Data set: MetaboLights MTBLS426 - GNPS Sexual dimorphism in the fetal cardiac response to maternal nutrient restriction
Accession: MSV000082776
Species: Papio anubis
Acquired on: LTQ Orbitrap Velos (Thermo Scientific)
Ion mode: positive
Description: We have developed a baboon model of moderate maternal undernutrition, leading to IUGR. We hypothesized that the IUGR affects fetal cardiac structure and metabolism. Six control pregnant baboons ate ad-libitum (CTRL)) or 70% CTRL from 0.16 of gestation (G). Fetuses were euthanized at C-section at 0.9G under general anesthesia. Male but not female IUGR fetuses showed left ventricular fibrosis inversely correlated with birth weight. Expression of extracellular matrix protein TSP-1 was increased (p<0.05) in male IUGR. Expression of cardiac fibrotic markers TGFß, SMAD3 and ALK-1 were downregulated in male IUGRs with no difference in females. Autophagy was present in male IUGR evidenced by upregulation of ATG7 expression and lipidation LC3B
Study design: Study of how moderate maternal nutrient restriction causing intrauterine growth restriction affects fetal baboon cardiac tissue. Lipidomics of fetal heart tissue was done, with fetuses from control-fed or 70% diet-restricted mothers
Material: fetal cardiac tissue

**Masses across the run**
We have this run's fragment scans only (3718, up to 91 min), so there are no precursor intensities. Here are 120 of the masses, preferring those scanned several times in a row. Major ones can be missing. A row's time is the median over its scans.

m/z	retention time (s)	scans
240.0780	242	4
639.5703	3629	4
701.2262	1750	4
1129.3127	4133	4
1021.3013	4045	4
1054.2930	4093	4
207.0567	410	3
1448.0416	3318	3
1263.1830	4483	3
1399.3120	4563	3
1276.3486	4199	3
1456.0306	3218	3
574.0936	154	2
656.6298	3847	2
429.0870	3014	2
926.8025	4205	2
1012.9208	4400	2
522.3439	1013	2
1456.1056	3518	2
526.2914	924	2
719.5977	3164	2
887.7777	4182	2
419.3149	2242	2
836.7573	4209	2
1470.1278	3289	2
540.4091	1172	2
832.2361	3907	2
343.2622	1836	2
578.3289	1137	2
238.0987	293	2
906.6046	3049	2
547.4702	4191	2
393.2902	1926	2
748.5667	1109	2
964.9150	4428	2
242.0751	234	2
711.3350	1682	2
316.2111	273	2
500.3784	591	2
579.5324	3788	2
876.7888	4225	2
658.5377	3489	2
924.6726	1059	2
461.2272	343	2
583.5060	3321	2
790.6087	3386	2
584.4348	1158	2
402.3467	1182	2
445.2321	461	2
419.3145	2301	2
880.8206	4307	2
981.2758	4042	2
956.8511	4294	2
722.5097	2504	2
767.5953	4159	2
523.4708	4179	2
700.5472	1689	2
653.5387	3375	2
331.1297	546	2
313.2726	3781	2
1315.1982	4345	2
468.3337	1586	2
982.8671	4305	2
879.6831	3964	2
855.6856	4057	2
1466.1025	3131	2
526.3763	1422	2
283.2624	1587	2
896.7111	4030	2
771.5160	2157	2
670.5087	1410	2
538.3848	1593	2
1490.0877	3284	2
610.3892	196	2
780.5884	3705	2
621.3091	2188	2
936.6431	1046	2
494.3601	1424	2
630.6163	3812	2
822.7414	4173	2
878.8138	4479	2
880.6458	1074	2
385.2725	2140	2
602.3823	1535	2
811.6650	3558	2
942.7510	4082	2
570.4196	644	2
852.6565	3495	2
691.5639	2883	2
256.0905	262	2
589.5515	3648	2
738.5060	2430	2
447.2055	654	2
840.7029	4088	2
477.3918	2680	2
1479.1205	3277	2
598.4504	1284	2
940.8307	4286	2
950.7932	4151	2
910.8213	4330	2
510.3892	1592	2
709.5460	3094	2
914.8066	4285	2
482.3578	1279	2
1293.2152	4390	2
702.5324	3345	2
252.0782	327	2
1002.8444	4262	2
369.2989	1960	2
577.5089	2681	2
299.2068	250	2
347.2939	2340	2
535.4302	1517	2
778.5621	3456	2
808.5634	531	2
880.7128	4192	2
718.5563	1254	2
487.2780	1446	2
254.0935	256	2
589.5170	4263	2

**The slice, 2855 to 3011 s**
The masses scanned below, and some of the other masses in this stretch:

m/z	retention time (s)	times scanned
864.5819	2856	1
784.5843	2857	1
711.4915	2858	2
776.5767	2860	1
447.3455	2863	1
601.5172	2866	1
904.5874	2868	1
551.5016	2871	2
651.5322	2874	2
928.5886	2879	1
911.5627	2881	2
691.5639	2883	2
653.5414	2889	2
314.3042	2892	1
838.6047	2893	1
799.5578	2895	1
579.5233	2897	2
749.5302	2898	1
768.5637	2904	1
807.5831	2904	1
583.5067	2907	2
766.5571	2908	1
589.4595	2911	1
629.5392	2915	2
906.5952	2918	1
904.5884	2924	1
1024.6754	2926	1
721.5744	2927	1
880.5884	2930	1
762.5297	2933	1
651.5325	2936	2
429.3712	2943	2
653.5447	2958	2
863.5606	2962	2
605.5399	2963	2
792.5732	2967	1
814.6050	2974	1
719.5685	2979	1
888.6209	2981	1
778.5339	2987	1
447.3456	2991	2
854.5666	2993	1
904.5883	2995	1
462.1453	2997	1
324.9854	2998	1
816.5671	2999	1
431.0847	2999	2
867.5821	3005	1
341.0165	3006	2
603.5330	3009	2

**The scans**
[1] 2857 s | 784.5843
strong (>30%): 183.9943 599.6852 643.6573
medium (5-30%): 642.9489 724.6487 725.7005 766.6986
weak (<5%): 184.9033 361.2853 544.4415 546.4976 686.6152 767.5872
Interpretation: Tentatively the lipid PC 36:3 (C44H82NO8P, [M+H]+). Much of the strong signal is not assigned to this ion.

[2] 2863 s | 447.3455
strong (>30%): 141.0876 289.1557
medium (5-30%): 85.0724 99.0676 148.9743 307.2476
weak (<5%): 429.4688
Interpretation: Ion formula probably C28H47O4+. Much of the strong signal is not assigned to this ion.

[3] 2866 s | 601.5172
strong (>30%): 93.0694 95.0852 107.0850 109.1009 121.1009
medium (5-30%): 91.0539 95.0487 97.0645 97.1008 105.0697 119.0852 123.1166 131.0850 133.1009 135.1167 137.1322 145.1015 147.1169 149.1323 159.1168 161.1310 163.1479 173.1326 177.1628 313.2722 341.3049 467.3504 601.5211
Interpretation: Fragment formulas: 121.1009 C9H13+, 109.1009 C8H13+, 95.0852 C7H11+, 93.0694 C7H9+. C39H69O4+; most likely C39H70O5 as [M+H-H2O]+. No structure assigned.

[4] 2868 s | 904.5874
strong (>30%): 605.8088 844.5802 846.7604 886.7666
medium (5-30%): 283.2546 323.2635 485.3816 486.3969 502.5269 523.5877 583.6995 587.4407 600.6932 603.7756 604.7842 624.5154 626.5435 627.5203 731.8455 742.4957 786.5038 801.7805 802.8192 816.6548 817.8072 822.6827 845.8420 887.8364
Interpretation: Ion formula probably C47H87NO13P+. Much of the strong signal is not assigned to this ion.

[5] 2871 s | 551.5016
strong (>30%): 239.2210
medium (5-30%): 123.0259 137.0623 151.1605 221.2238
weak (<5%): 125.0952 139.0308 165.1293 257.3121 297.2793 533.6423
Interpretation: The ion is C35H67O4+. A better scan would help confirm this. Much of the strong signal is not assigned to this ion.

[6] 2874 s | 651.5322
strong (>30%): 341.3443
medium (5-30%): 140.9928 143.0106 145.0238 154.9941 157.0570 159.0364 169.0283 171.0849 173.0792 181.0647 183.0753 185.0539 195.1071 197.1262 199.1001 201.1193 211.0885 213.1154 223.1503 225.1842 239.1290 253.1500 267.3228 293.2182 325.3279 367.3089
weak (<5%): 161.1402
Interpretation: The ion is C43H71O4+. A better scan would help confirm this.

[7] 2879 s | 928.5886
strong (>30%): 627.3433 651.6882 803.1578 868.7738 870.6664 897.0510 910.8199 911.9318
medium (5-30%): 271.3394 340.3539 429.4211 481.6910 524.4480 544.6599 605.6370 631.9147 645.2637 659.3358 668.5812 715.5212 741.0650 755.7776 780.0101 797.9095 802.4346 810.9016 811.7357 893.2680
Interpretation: Peaks explained: 668.5812 C40H78NO6+, 645.2637 C30H46O13P+, 524.4480 C35H58NO2+. Ion formula probably C49H87NO13P+. Much of the strong signal is not assigned to this ion.

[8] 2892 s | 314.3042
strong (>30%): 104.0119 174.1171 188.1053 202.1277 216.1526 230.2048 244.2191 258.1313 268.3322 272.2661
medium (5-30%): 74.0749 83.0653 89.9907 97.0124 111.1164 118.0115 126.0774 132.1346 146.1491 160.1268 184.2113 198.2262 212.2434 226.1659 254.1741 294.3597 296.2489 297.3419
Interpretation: Ion formula probably C19H40NO2+. Much of the strong signal is not assigned to this ion.

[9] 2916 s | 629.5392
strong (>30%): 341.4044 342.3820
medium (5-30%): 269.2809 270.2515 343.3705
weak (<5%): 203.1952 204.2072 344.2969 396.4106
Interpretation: Ion formula probably C41H71O4+. The selected precursor is its M+2 isotope peak.

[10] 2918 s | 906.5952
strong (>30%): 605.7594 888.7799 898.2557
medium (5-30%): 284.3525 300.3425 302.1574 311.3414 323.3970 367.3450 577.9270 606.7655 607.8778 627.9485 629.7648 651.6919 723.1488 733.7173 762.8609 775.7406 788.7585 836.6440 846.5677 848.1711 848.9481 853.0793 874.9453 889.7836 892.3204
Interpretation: Ion formula probably C47H87NO13P+. The selected precursor is its M+2 isotope peak.

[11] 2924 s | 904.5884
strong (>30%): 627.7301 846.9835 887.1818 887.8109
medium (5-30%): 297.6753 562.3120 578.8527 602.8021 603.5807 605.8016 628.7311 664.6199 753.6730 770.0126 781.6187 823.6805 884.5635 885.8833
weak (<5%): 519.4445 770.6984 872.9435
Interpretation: Assigned ions: 781.6187 C46H85O9+, 664.6199 C42H82NO4+, 603.5807 C37H80O3P+, 562.3120 C27H49NO9P+. Ion formula probably C47H87NO13P+. Much of the strong signal is not assigned to this ion.

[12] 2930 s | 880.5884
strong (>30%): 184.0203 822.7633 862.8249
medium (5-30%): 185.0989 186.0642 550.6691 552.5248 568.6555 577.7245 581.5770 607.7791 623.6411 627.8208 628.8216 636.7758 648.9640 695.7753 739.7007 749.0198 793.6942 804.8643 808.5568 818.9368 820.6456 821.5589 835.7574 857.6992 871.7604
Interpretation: Tentatively the lipid PI 36:2 (C45H83O13P, [M+NH4]+). Much of the strong signal is not assigned to this ion.

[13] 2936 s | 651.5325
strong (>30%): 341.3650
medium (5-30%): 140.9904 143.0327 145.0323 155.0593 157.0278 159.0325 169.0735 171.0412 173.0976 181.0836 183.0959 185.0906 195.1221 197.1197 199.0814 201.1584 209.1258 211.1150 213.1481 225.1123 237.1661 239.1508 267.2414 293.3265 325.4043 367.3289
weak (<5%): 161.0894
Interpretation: The ion is C43H71O4+. A better scan would help confirm this. Much of the strong signal is not assigned to this ion.

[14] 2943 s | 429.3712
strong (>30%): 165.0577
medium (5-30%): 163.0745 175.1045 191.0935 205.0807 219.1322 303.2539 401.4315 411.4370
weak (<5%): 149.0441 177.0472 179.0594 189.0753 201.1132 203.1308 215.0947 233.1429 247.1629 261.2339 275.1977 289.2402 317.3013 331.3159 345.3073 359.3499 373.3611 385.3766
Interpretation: The ion is C29H49O2+. A better scan would help confirm this. Much of the strong signal is not assigned to this ion.

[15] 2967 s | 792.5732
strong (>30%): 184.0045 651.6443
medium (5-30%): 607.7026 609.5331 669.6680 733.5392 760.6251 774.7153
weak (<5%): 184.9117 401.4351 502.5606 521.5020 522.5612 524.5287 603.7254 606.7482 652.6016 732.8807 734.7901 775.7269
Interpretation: Assigned product ions: 733.5392 C40H78O9P+, 609.5331 C38H74O3P+. Ion formula probably C42H83NO10P+. Much of the strong signal is not assigned to this ion.

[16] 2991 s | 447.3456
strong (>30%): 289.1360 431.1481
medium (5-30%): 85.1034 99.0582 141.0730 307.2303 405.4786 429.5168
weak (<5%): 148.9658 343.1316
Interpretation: Ion formula probably C28H47O4+. Much of the strong signal is not assigned to this ion.

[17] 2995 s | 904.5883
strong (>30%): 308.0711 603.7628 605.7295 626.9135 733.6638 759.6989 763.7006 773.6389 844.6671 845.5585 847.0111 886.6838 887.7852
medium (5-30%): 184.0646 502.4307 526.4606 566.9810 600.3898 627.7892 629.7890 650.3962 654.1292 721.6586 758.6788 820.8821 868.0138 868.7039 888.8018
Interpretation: Ion formula probably C47H87NO13P+. Much of the strong signal is not assigned to this ion.

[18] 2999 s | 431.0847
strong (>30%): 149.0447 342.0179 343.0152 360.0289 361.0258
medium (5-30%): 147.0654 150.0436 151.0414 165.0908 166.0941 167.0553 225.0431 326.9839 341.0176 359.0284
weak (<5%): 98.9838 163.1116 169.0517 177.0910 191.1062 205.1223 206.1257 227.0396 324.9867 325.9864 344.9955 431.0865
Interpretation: Likely metal adduct ion.

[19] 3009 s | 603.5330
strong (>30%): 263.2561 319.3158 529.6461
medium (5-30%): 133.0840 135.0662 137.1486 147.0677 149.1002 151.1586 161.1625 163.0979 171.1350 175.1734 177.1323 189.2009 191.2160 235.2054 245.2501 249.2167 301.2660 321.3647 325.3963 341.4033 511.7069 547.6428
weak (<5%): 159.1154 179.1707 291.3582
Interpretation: Ion formula probably C39H71O4+. Much of the strong signal is not assigned to this ion.

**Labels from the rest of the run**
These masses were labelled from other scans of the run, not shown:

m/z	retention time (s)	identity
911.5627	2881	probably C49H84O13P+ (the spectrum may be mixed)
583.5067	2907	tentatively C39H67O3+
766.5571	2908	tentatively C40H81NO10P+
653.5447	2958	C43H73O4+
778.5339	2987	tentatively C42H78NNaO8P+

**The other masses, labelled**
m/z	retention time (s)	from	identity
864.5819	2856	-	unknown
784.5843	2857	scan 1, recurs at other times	tentatively PC 36:3, C44H82NO8P [M+H]+ (the spectrum may be mixed) (perhaps background, or a peak's tail)
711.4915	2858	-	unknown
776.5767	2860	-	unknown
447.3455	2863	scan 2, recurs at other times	tentatively C28H47O4+ (the spectrum may be mixed) (perhaps background, or a peak's tail)
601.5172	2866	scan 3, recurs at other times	probably C39H70O5 [M+H-H2O]+ (perhaps background, or a peak's tail)
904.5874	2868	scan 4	tentatively C47H87NO13P+ (the spectrum may be mixed)
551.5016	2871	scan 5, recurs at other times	probably C35H67O4+ (the spectrum may be mixed) (perhaps background, or a peak's tail)
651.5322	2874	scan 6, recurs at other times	probably C43H71O4+ (perhaps background, or a peak's tail)
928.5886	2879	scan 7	tentatively C49H87NO13P+ (the spectrum may be mixed)
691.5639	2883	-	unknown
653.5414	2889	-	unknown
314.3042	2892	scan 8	tentatively C19H40NO2+ (the spectrum may be mixed)
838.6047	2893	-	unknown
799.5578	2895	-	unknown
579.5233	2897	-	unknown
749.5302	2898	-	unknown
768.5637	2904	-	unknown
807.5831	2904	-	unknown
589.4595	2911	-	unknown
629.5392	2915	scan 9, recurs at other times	perhaps an isotope peak of C41H71O4+ (perhaps background, or a peak's tail)
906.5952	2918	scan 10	perhaps an isotope peak of C47H87NO13P+
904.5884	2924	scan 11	tentatively C47H87NO13P+ (the spectrum may be mixed)
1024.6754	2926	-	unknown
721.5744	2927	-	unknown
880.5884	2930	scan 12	tentatively PI 36:2, C45H83O13P [M+NH4]+ (the spectrum may be mixed)
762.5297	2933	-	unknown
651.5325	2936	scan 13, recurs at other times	probably C43H71O4+ (the spectrum may be mixed) (perhaps background, or a peak's tail)
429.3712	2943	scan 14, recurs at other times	probably C29H49O2+ (the spectrum may be mixed) (perhaps background, or a peak's tail)
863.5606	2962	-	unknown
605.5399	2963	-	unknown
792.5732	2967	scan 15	tentatively C42H83NO10P+ (the spectrum may be mixed)
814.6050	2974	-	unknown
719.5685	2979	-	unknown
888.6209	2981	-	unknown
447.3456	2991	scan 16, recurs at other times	tentatively C28H47O4+ (the spectrum may be mixed) (perhaps background, or a peak's tail)
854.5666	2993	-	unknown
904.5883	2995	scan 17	tentatively C47H87NO13P+ (the spectrum may be mixed)
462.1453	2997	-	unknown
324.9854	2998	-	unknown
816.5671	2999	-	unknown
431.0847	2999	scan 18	probably a metal adduct ion
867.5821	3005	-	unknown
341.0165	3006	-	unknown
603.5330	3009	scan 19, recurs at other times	tentatively C39H71O4+ (the spectrum may be mixed) (perhaps background, or a peak's tail)